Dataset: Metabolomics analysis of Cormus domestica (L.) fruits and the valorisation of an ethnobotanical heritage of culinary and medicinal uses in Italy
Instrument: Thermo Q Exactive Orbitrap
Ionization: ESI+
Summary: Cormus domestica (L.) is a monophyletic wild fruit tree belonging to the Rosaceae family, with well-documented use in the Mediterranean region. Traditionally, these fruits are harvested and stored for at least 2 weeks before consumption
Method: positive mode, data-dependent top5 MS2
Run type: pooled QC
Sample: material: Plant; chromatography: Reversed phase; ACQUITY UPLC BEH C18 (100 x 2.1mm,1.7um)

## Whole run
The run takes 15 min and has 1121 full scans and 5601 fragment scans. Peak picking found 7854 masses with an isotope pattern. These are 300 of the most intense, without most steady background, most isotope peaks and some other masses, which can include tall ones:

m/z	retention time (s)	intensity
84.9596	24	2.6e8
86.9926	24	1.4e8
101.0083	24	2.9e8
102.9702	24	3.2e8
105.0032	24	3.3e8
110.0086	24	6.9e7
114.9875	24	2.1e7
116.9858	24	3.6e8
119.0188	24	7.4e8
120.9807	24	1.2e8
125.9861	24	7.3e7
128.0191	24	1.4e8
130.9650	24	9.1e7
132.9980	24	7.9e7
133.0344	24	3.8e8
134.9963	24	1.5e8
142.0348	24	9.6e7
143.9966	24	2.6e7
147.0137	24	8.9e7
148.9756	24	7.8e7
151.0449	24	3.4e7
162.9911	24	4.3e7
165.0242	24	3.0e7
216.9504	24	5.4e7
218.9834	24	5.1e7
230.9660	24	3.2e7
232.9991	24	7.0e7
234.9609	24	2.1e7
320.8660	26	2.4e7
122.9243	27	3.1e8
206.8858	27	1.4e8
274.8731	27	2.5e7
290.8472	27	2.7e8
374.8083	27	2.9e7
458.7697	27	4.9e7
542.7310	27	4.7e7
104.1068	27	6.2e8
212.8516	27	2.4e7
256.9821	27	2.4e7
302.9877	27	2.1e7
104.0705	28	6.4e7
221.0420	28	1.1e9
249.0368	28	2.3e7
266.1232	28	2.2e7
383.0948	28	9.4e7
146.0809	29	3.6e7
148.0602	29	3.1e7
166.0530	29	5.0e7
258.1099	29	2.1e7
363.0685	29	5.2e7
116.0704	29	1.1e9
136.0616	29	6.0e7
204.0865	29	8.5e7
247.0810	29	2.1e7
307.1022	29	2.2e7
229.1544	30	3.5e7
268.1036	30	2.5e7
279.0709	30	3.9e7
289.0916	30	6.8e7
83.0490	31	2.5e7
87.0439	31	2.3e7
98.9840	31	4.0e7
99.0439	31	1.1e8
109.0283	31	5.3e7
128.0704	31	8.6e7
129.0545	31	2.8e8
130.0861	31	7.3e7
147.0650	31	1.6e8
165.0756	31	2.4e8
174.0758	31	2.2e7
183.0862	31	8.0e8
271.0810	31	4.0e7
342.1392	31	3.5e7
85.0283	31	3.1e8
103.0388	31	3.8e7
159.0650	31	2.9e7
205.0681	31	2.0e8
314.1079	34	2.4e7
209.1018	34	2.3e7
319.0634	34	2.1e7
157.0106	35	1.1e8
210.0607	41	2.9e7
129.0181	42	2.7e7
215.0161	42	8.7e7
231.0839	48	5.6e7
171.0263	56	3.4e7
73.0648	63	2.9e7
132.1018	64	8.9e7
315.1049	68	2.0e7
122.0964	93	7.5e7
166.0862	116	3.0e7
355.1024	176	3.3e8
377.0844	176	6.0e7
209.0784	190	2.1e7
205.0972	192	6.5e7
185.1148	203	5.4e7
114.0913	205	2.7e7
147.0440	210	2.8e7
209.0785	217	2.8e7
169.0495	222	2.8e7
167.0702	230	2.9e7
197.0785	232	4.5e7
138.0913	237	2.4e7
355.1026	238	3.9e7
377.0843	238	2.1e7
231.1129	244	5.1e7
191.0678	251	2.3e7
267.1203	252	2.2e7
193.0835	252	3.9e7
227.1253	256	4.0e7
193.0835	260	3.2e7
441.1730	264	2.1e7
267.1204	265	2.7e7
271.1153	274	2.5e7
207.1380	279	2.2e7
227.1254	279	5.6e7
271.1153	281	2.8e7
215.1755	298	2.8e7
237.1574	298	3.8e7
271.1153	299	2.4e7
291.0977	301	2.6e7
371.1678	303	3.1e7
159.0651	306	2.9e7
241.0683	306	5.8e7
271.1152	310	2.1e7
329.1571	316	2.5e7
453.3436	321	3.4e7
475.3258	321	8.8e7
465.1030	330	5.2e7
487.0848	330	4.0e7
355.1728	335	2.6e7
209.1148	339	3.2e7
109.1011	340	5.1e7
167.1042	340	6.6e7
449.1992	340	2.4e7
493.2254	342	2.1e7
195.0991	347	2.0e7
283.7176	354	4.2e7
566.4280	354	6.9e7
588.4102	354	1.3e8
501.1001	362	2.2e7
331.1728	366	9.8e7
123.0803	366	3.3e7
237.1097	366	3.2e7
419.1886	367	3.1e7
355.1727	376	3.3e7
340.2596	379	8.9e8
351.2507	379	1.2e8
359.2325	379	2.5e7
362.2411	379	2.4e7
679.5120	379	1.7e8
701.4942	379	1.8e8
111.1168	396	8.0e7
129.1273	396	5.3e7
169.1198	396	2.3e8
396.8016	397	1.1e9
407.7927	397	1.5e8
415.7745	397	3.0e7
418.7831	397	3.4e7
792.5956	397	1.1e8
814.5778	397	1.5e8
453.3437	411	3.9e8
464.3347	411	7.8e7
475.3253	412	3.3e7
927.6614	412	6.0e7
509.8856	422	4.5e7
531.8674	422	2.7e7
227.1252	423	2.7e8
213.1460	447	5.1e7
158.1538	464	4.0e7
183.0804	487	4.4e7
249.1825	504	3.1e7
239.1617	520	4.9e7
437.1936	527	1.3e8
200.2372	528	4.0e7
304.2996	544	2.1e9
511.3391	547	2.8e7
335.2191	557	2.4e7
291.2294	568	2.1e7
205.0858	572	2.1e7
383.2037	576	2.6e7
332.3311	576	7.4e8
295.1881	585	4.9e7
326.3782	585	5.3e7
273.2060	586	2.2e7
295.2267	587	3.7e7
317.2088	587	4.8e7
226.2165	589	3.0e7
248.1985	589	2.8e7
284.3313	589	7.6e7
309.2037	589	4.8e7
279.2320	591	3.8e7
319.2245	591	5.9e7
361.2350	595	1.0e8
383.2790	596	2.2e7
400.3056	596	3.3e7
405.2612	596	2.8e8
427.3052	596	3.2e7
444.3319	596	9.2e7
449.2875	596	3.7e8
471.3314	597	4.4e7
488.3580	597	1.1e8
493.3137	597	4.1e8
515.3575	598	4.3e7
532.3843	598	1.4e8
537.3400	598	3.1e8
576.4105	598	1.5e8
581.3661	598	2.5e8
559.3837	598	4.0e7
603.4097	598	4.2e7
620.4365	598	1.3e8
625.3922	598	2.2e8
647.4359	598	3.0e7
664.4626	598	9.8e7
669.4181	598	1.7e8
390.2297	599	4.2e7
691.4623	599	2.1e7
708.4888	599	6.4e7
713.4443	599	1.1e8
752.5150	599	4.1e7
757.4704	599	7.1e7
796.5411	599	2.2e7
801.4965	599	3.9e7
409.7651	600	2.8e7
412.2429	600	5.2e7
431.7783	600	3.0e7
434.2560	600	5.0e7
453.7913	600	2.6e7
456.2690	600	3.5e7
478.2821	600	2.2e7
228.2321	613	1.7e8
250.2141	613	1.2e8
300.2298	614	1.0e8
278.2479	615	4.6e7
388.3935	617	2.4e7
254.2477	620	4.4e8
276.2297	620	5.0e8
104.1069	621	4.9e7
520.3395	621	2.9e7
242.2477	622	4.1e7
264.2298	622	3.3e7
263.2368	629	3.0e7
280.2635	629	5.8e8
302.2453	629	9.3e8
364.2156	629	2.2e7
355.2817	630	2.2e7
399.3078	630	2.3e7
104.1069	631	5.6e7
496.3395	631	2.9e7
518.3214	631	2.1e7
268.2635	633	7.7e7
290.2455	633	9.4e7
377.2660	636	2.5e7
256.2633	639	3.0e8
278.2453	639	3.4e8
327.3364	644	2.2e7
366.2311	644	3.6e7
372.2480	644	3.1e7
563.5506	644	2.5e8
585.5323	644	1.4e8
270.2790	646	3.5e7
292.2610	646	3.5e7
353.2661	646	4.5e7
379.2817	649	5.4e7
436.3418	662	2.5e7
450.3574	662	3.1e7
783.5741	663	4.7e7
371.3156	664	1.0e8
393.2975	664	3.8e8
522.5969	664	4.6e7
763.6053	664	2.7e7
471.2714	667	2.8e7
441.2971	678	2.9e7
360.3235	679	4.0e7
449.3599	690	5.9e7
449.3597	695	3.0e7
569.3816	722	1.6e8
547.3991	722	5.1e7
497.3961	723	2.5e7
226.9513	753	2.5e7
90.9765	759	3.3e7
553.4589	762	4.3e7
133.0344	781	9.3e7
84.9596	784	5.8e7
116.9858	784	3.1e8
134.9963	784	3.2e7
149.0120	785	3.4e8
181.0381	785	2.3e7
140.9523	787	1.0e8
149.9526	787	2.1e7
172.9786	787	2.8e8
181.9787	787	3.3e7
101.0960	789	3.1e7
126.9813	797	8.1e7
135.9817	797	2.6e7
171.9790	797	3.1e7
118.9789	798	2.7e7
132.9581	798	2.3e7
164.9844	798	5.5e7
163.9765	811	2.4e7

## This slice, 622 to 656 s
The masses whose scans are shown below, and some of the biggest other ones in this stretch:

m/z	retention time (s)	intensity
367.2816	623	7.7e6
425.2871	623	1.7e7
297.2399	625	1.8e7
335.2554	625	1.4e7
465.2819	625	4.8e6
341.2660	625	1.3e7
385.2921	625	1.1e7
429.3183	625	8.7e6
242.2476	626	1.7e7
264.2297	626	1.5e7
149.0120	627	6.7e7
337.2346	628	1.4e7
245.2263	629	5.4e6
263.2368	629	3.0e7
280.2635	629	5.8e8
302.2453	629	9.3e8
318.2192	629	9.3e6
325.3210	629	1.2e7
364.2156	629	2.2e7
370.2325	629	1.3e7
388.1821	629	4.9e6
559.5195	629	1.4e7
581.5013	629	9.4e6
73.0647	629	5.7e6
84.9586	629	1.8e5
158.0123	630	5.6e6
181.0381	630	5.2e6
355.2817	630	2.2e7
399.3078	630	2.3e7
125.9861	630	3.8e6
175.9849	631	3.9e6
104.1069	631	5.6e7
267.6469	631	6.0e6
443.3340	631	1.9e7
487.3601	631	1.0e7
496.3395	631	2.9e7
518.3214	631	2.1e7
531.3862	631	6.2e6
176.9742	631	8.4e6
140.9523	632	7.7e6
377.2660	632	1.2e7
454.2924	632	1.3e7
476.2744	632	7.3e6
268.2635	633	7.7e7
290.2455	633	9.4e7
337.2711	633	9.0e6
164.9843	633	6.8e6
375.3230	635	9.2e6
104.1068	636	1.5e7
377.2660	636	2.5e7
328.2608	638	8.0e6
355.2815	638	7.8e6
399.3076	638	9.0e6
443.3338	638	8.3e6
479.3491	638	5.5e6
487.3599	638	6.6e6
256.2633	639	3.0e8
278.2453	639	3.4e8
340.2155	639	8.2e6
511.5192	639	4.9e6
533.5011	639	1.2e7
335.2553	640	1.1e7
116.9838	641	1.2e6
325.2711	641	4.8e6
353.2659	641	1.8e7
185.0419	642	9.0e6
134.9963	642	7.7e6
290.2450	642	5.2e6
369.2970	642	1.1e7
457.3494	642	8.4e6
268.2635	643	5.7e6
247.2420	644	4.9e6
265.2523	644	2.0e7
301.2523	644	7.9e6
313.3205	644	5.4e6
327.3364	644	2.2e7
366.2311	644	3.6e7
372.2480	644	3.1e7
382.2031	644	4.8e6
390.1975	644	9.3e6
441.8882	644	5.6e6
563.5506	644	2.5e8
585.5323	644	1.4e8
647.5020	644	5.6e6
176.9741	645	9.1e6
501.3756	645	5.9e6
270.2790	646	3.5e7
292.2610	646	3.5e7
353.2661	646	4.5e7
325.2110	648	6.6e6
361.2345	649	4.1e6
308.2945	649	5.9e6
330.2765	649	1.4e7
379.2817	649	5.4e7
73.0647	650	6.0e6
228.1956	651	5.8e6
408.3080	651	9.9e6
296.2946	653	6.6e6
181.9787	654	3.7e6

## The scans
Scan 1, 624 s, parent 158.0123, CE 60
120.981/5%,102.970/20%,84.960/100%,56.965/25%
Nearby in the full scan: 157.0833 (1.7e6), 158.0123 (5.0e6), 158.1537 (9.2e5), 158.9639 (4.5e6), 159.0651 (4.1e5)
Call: Reads as calcium adduct ion (CaC4H8NO3+). (p = 0.67)

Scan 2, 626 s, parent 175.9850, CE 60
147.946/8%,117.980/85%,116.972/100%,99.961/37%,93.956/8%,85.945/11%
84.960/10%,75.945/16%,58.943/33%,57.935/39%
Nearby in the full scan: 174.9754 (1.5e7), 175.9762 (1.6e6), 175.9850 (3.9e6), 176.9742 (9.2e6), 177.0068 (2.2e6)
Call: Likely inorganic or metal-containing ion. (p = 0.80)

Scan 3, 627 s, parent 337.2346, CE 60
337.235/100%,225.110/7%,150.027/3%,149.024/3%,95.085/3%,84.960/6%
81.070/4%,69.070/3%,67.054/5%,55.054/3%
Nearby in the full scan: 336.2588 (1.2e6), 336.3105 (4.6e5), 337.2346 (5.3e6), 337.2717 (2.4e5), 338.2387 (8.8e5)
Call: [M+Na]+ of C18H34O4, probably Dibutyl sebacate, CCCCOC(=O)CCCCCCCCC(=O)OCCCC. Another ion of the same compound would help confirm this. (p = 0.84).
Annotated peaks: m/z 337.235 C18H34NaO4+ (precursor); m/z 225.110 C10H18NaO4+; m/z 95.085 C7H11+; m/z 81.070 C6H9+; m/z 69.070 C5H9+; m/z 67.054 C5H7+; m/z 55.054 C4H7+

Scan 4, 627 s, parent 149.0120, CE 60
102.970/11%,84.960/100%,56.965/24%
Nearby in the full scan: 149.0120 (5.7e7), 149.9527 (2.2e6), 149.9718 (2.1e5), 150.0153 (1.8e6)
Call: Reads as calcium adduct ion (CaC3H9O4+). (p = 0.96)

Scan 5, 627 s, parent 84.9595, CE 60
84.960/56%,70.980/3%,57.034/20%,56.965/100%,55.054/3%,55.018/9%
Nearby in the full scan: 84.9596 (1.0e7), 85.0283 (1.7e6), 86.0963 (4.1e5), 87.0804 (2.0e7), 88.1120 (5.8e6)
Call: Likely inorganic or metal-containing ion. (p = 0.80)

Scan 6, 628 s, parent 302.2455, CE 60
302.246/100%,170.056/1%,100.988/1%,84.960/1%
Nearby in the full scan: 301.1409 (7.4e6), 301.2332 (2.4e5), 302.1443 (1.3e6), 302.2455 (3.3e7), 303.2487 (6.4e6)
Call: Composition C18H33NNaO+; not identified further. Another ion of the same compound would help confirm this.

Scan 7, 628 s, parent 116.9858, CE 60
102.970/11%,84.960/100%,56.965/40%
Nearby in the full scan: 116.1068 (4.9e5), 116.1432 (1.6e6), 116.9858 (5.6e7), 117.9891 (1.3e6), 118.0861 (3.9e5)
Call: Likely inorganic or metal-containing ion. (p = 0.80)

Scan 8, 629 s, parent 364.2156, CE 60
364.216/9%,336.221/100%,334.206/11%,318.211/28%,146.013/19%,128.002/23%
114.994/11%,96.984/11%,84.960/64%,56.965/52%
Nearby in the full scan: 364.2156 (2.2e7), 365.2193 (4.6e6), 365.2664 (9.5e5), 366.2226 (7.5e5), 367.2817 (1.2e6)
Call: Reads as calcium adduct ion (CaC16H37N2O2Cl+). (p = 0.59)

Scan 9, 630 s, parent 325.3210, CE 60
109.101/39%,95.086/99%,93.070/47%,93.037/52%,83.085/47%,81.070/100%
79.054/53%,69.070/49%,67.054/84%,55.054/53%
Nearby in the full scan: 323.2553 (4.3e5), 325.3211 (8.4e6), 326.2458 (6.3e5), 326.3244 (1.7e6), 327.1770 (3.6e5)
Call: Tentative formulas, best first: C20H41N2O+, score 0.69. The first would be C20H40N2O as [M+H]+. Assuming C20H41N2O+: fragments: 109.101 C8H13+, 95.086 C7H11+, 93.070 C7H9+, 83.085 C6H11+, 81.070 C6H9+, 79.054 C6H7+, 69.070 C5H9+, 67.054 C5H7+, 55.054 C4H7+.

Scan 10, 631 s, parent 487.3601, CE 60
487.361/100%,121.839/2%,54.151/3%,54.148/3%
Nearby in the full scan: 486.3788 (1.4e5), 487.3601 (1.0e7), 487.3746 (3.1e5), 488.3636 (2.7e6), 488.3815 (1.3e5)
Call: Tentative composition C25H52NaO7+. Another ion of the same compound would help confirm this.

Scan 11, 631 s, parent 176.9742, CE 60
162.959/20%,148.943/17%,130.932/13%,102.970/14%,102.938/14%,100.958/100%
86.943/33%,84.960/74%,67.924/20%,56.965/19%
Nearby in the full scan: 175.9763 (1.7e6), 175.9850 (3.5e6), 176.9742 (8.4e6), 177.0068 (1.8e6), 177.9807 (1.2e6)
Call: Likely inorganic or metal-containing ion. (p = 0.80)

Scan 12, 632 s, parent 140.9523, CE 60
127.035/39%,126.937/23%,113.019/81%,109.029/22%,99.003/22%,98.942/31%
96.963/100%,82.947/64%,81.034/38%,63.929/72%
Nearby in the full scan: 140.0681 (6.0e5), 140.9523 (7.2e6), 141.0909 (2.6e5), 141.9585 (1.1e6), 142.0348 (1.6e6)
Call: Precursor loses C2H2O to 98.942, CO2 to 96.963.

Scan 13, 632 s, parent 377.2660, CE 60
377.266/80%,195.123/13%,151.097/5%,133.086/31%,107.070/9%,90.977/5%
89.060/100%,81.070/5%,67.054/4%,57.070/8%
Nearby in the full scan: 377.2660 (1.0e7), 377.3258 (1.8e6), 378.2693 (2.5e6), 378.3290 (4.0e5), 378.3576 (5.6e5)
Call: Low-mass fragments fit 133.086 C6H13O3+, 107.070 C4H11O3+, 89.060 C4H9O2+, 81.070 C6H9+, 57.070 C4H9+. Often a marker: 133.086 (polyethylene glycol unit), 89.060 (polyethylene glycol unit); isomers are possible.

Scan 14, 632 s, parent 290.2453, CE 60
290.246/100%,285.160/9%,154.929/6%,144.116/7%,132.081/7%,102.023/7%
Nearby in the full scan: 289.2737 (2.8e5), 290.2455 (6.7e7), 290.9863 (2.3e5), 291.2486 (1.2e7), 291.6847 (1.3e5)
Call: Composition C17H33NNaO+; not identified further. Another ion of the same compound would help confirm this.

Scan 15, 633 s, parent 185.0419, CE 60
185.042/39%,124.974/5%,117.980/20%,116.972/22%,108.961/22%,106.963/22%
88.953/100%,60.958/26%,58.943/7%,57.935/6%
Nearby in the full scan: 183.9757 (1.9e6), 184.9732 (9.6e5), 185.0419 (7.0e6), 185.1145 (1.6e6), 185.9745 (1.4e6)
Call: Likely inorganic or metal-containing ion. (p = 0.80)

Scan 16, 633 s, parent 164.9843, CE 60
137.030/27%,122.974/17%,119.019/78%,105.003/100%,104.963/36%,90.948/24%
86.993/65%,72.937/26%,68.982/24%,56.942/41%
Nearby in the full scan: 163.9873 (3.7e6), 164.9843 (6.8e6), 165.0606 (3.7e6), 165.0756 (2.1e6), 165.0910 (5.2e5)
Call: Likely inorganic or metal-containing ion. (p = 0.80)

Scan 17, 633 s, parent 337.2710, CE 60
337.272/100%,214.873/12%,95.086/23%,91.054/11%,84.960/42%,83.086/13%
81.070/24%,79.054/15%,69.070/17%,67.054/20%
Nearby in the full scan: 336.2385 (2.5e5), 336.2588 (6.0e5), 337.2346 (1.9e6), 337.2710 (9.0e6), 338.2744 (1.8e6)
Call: Low-mass fragments fit 95.086 C7H11+, 91.054 C7H7+, 83.086 C6H11+, 81.070 C6H9+, 79.054 C6H7+, 69.070 C5H9+, 67.054 C5H7+. Often a marker: 91.054 (benzyl or tropylium); isomers are possible.

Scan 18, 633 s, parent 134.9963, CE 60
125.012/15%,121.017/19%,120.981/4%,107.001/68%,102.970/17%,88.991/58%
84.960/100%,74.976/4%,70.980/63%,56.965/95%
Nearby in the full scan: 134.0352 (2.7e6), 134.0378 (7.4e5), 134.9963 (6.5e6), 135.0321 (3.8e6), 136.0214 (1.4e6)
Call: Reads as calcium adduct ion (CaC2H7O4+). (p = 0.78)

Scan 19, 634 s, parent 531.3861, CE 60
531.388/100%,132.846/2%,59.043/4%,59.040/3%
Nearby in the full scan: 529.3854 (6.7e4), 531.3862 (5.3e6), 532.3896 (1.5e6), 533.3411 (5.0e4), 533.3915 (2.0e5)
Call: Composition C27H56NaO8+; not identified further. Another ion of the same compound would help confirm this.

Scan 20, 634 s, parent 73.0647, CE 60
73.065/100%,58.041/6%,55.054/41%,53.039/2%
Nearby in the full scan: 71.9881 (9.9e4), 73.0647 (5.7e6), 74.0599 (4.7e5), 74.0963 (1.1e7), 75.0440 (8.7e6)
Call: C4H9O+; most likely C4H8O as [M+H]+. No structure assigned. (p = 0.95).
Ranked candidates for C4H8O [M+H]+: Butanone, CCC(C)=O: 33%; 2-methylpropanal, CC(C)C=O: 11%; something else: 56%
Annotated peaks: m/z 73.065 C4H9O+ (precursor); m/z 55.054 C4H7+ loss of H2O

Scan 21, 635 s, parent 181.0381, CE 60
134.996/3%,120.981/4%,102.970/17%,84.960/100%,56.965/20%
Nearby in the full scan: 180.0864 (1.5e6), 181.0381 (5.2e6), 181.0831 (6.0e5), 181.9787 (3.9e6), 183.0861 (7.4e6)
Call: Likely inorganic or metal-containing ion. (p = 0.80)

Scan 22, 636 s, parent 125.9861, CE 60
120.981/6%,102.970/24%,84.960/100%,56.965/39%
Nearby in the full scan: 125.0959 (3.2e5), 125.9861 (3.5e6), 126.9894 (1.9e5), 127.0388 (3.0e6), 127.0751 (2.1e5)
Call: Reads as calcium adduct ion (CaC3H4NO2+). (p = 0.65)

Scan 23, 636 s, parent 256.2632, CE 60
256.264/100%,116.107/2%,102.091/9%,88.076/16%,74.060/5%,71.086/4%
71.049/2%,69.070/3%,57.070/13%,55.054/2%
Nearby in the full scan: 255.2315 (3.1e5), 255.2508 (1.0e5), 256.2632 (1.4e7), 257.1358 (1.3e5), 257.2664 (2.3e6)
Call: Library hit: Palmitamide; C16H33NO; [M+H]+; C(CC)CCCCCCCCCCCCC(N)=O. The spectrum does not place double bonds or branches.
Annotated peaks: m/z 256.264 C16H34NO+ (precursor); m/z 116.107 C6H14NO+; m/z 102.091 C5H12NO+; m/z 88.076 C4H10NO+; m/z 74.060 C3H8NO+; m/z 71.086 C5H11+; m/z 71.049 C4H7O+; m/z 69.070 C5H9+; m/z 57.070 C4H9+; m/z 55.054 C4H7+

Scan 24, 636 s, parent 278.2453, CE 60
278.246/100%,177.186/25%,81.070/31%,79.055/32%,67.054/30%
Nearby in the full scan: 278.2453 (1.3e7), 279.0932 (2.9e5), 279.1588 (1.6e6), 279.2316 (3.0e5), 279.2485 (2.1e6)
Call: Appears at about the same time as scan 23, and the two masses fit one molecule, C16H33NO, as [M+H]+ there and [M+Na]+ here. Likely Palmitamide, CCCCCCCCCCCCCCCC(N)=O or a close isomer (C16H33NO, [M+Na]+). (p = 0.82). Likely class: Fatty Acyls. Another ion of the same compound would help confirm this.
Annotated peaks: m/z 278.246 C16H33NNaO+ (precursor); m/z 81.070 C6H9+; m/z 79.055 C6H7+; m/z 67.054 C5H7+

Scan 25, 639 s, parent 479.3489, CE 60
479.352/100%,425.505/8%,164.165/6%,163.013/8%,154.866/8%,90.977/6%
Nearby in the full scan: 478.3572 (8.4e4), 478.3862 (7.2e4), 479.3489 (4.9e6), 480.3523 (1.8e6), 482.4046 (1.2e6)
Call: Composition C30H48NaO3+; not identified further. Another ion of the same compound would help confirm this.

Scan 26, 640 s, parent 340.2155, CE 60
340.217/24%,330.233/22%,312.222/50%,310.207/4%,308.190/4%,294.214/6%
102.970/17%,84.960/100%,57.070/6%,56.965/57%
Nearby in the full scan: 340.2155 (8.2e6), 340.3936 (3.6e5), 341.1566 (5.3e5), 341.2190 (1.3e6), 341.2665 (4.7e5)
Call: Precursor loses CO to 312.222. Low-mass fragments fit 57.070 C4H9+.

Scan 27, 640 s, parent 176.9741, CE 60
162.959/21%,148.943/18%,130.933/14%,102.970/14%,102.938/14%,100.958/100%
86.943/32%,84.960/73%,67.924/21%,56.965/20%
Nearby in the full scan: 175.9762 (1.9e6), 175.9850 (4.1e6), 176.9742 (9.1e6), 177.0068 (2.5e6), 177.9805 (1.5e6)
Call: Likely inorganic or metal-containing ion. (p = 0.80)

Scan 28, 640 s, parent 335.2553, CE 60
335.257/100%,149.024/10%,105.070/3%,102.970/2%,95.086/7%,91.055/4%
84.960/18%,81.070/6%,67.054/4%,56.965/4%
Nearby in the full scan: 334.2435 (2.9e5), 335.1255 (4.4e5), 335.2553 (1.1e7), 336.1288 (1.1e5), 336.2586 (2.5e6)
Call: Low-mass fragments fit 105.070 C8H9+, 95.086 C7H11+, 91.055 C7H7+, 81.070 C6H9+, 67.054 C5H7+. Often a marker: 91.055 (benzyl or tropylium); isomers are possible.

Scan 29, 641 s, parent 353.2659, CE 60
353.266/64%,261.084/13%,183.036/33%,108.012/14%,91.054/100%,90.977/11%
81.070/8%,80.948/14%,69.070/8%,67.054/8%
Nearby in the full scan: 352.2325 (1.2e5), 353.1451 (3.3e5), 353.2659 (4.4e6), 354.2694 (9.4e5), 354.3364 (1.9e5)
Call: Low-mass fragments fit 91.054 C7H7+, 81.070 C6H9+, 69.070 C5H9+, 67.054 C5H7+. Often a marker: 91.054 (benzyl or tropylium); isomers are possible.

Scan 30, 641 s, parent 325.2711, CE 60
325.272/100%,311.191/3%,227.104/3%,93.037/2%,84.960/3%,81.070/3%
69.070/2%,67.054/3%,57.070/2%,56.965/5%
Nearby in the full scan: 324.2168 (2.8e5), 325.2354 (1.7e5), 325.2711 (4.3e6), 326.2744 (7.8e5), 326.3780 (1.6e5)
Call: Low-mass fragments fit 81.070 C6H9+, 69.070 C5H9+, 67.054 C5H7+, 57.070 C4H9+.

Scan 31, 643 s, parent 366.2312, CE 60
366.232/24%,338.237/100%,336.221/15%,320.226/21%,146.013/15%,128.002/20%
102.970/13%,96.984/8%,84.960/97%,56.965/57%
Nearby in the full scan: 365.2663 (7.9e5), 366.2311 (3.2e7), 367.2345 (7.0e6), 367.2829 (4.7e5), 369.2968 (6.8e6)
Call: Precursor loses CO to 338.237, CH2O to 336.221, CH2O2 to 320.226.

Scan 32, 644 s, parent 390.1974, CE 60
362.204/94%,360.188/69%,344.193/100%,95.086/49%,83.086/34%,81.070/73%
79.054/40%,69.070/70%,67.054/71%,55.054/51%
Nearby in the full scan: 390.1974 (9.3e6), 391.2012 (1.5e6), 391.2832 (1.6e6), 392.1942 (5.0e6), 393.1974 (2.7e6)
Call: Precursor loses CO to 362.204, CH2O to 360.188, CH2O2 to 344.193. Low-mass fragments fit 95.086 C7H11+, 83.086 C6H11+, 81.070 C6H9+, 79.054 C6H7+, 69.070 C5H9+, 67.054 C5H7+, 55.054 C4H7+. Tentative formulas, best first: C18H33ClN3O2S+, score 0.23.

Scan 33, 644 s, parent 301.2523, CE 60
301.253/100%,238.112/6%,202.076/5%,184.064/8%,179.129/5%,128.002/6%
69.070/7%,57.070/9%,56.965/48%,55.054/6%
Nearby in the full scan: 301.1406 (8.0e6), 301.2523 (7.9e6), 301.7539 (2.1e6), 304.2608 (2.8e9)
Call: Tentative composition C21H33O+. This spectrum alone may not be enough to confirm it. The spectrum may be mixed.

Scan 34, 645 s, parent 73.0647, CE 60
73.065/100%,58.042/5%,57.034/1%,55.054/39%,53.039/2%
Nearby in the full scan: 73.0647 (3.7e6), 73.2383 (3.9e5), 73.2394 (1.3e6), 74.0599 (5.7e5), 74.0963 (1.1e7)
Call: C4H9O+; most likely C4H8O as [M+H]+. No structure assigned. (p = 0.95).
Ranked candidates for C4H8O [M+H]+: Butanone, CCC(C)=O: 33%; 2-methylpropanal, CC(C)C=O: 11%; something else: 56%
Annotated peaks: m/z 73.065 C4H9O+ (precursor); m/z 55.054 C4H7+ loss of H2O

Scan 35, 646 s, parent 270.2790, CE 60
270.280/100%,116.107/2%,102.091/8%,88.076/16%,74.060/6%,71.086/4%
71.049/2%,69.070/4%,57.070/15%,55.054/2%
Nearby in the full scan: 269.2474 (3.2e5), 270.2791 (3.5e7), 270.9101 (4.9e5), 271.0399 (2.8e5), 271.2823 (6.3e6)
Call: [M+H]+ of C17H35NO; a weak lead is Heptadecanamide, CCCCCCCCCCCCCCCCC(N)=O or something close to it. (p = 0.58).
Annotated peaks: m/z 270.280 C17H36NO+ (precursor); m/z 116.107 C6H14NO+; m/z 102.091 C5H12NO+; m/z 88.076 C4H10NO+; m/z 74.060 C3H8NO+; m/z 71.086 C5H11+; m/z 71.049 C4H7O+; m/z 69.070 C5H9+; m/z 57.070 C4H9+; m/z 55.054 C4H7+

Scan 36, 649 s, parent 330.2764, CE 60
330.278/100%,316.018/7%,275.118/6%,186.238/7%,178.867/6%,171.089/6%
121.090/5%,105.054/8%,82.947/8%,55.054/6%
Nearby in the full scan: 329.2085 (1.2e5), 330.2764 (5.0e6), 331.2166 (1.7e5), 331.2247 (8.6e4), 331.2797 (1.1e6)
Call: Composition C20H37NNaO+; not identified further. Another ion of the same compound would help confirm this.

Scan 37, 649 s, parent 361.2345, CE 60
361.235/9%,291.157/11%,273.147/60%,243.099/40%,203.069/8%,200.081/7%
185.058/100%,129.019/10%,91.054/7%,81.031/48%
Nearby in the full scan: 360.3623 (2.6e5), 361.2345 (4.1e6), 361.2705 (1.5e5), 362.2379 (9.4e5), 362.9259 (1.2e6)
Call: C20H34NaO4+; most likely C20H34O4 as [M+Na]+. No structure assigned. Another ion of the same compound would help confirm this. (p = 0.71).
Annotated peaks: m/z 361.235 C20H34NaO4+ (precursor); m/z 291.157 C15H24NaO4+ loss of C5H10; m/z 273.147 C15H22NaO3+ loss of C5H12O; m/z 203.069 C10H12NaO3+; m/z 129.019 C5H5O4+; m/z 91.054 C7H7+; m/z 81.031 C3H6NaO+

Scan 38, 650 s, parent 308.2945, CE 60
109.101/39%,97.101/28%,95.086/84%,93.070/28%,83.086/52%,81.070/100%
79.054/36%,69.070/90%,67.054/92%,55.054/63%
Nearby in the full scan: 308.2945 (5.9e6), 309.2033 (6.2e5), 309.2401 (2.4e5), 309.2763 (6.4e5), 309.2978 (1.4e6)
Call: Tentatively the lipid FA 20:2 amide (C20H37NO, [M+H]+). (p = 0.59).
Annotated peaks: m/z 109.101 C8H13+; m/z 97.101 C7H13+; m/z 95.086 C7H11+; m/z 93.070 C7H9+; m/z 83.086 C6H11+; m/z 81.070 C6H9+; m/z 79.054 C6H7+; m/z 69.070 C5H9+; m/z 67.054 C5H7+; m/z 55.054 C4H7+

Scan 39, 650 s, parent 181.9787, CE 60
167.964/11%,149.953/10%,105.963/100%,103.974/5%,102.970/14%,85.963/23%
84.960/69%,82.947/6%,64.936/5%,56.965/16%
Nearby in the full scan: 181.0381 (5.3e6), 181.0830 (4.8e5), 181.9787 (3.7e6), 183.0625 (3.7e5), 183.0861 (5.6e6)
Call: Likely inorganic or metal-containing ion. (p = 0.80)

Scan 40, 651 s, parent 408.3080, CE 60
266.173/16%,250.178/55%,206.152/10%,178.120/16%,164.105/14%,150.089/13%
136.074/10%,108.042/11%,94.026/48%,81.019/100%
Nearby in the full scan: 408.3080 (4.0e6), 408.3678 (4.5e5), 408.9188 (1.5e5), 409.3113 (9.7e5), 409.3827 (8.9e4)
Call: Tentative formulas, best first: C22H43NNaO4+, score 0.44.

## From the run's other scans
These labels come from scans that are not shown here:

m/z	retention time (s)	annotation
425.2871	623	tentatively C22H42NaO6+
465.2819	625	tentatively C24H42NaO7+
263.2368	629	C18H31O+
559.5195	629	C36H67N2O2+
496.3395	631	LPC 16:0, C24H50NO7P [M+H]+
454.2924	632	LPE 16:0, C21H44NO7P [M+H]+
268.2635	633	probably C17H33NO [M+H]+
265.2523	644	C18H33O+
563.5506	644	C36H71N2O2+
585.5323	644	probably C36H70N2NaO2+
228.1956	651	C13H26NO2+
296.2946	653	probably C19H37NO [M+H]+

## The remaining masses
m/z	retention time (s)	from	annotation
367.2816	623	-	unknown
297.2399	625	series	likely a PEG-type polymer or detergent, in a series with steps of C2H4O
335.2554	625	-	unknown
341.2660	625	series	likely a PEG-type polymer or detergent, in a series with steps of C2H4O
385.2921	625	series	likely a PEG-type polymer or detergent, in a series with steps of C2H4O
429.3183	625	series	likely a PEG-type polymer or detergent, in a series with steps of C2H4O
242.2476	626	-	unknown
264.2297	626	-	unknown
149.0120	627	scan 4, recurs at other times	probably a calcium adduct ion (perhaps background, or a peak's tail)
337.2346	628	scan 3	likely Dibutyl sebacate, C18H34O4 [M+Na]+, usually a lab contaminant
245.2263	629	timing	probably [M+H-H2O]+ of the molecule that gives 263.2368 (C18H30O)
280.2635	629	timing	probably [M+H]+ of the molecule that gives 302.2453 (C18H33NO)
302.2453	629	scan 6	probably C18H33NNaO+, which with 280.2635, 318.2192 and 581.5013 fits [M+Na]+ of C18H33NO
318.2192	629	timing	probably [M+K]+ of the molecule that gives 302.2453 (C18H33NO)
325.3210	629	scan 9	unknown
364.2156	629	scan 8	probably a calcium adduct ion
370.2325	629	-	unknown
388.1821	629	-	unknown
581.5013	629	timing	probably [2M+Na]+ of the molecule that gives 302.2453 (C18H33NO)
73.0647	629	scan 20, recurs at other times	probably C4H8O [M+H]+ (perhaps background, or a peak's tail)
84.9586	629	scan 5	probably an inorganic or metal-containing ion
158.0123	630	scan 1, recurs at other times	probably a calcium adduct ion (perhaps background, or a peak's tail)
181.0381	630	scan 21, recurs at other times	probably an inorganic or metal-containing ion (perhaps background, or a peak's tail)
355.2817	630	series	likely a PEG-type polymer or detergent, in a series with steps of C2H4O
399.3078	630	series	likely a PEG-type polymer or detergent, in a series with steps of C2H4O
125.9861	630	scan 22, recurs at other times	probably a calcium adduct ion (perhaps background, or a peak's tail)
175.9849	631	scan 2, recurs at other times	probably an inorganic or metal-containing ion (perhaps background, or a peak's tail)
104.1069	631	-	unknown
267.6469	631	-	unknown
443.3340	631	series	likely a PEG-type polymer or detergent, in a series with steps of C2H4O
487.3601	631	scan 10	tentatively C25H52NaO7+, in a PEG-type series, so probably a contaminant
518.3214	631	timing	probably [M+Na]+ of the molecule that gives 496.3395 (LPC 16:0)
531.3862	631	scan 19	probably C27H56NaO8+, in a PEG-type series, so probably a contaminant
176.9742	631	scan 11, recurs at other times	probably an inorganic or metal-containing ion (perhaps background, or a peak's tail)
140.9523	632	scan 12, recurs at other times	unknown (perhaps background, or a peak's tail)
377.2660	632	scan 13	unknown
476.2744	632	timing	probably [M+Na]+ of the molecule that gives 454.2924 (LPE 16:0)
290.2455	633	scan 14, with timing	probably [M+Na]+ of the molecule that gives 268.2635 (C17H33NO)
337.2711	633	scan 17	unknown
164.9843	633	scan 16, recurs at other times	probably an inorganic or metal-containing ion (perhaps background, or a peak's tail)
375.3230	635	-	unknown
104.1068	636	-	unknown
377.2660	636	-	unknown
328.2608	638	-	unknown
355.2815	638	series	likely a PEG-type polymer or detergent, in a series with steps of C2H4O
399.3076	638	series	likely a PEG-type polymer or detergent, in a series with steps of C2H4O
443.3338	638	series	likely a PEG-type polymer or detergent, in a series with steps of C2H4O
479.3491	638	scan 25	probably C30H48NaO3+
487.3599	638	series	likely a PEG-type polymer or detergent, in a series with steps of C2H4O
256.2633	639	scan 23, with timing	probably [M+H]+ of the molecule that gives 278.2453 (likely Palmitamide or an isomer), usually a lab contaminant
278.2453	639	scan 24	likely Palmitamide or an isomer, C16H33NO [M+Na]+, usually a lab contaminant
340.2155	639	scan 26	unknown
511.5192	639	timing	probably [2M+H]+ of the molecule that gives 278.2453 (likely Palmitamide or an isomer), usually a lab contaminant
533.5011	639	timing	probably [2M+Na]+ of the molecule that gives 278.2453 (likely Palmitamide or an isomer), usually a lab contaminant
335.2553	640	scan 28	unknown
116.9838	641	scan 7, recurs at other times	probably an inorganic or metal-containing ion (perhaps background, or a peak's tail)
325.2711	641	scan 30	unknown
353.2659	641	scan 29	unknown
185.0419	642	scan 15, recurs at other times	probably an inorganic or metal-containing ion (perhaps background, or a peak's tail)
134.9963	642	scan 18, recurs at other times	probably a calcium adduct ion (perhaps background, or a peak's tail)
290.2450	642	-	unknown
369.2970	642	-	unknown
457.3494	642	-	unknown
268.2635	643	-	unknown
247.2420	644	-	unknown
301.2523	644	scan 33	tentatively C21H33O+ (the spectrum may be mixed)
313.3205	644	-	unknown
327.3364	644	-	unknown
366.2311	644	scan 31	unknown
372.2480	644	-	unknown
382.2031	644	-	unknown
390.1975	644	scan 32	unknown
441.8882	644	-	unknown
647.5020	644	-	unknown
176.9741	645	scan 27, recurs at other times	probably an inorganic or metal-containing ion (perhaps background, or a peak's tail)
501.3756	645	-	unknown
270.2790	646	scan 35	tentatively Heptadecanamide or an isomer, C17H35NO [M+H]+, usually a lab contaminant
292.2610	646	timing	probably [M+Na]+ of the molecule that gives 270.2790 (tentatively Heptadecanamide or an isomer), usually a lab contaminant
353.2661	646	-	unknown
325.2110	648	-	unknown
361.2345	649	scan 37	probably C20H34O4 [M+Na]+
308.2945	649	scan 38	tentatively FA 20:2 amide, C20H37NO [M+H]+
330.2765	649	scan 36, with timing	probably [M+Na]+ of the molecule that gives 308.2945 (tentatively FA 20:2 amide)
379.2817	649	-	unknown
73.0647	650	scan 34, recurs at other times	probably C4H8O [M+H]+ (perhaps background, or a peak's tail)
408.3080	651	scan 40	unknown
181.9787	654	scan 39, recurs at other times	probably an inorganic or metal-containing ion (perhaps background, or a peak's tail)

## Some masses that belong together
- At 629 s, 4 masses probably come from one molecule, C18H33NO: 302.2453 [M+Na]+, 280.2635 [M+H]+, 318.2192 [M+K]+ and 581.5013 [2M+Na]+.
- At 629 s, 2 masses probably come from one molecule, C18H30O: 263.2368 [M+H]+ and 245.2263 [M+H-H2O]+.
- At 631 s, 2 masses probably come from one molecule, LPC 16:0 (C24H50NO7P): 496.3395 [M+H]+ and 518.3214 [M+Na]+.
- At 632 s, 2 masses probably come from one molecule, LPE 16:0 (C21H44NO7P): 454.2924 [M+H]+ and 476.2744 [M+Na]+.
- At 633 s, 2 masses probably come from one molecule, C17H33NO: 268.2635 [M+H]+ and 290.2455 [M+Na]+.
- At 639 s, 4 masses probably come from one molecule, likely Palmitamide or an isomer (C16H33NO), usually a lab contaminant: 278.2453 [M+Na]+, 256.2633 [M+H]+, 511.5192 [2M+H]+ and 533.5011 [2M+Na]+.
- At 646 s, 2 masses probably come from one molecule, tentatively Heptadecanamide or an isomer (C17H35NO), usually a lab contaminant: 270.2790 [M+H]+ and 292.2610 [M+Na]+.
- At 649 s, 2 masses probably come from one molecule, tentatively FA 20:2 amide (C20H37NO): 308.2945 [M+H]+ and 330.2765 [M+Na]+.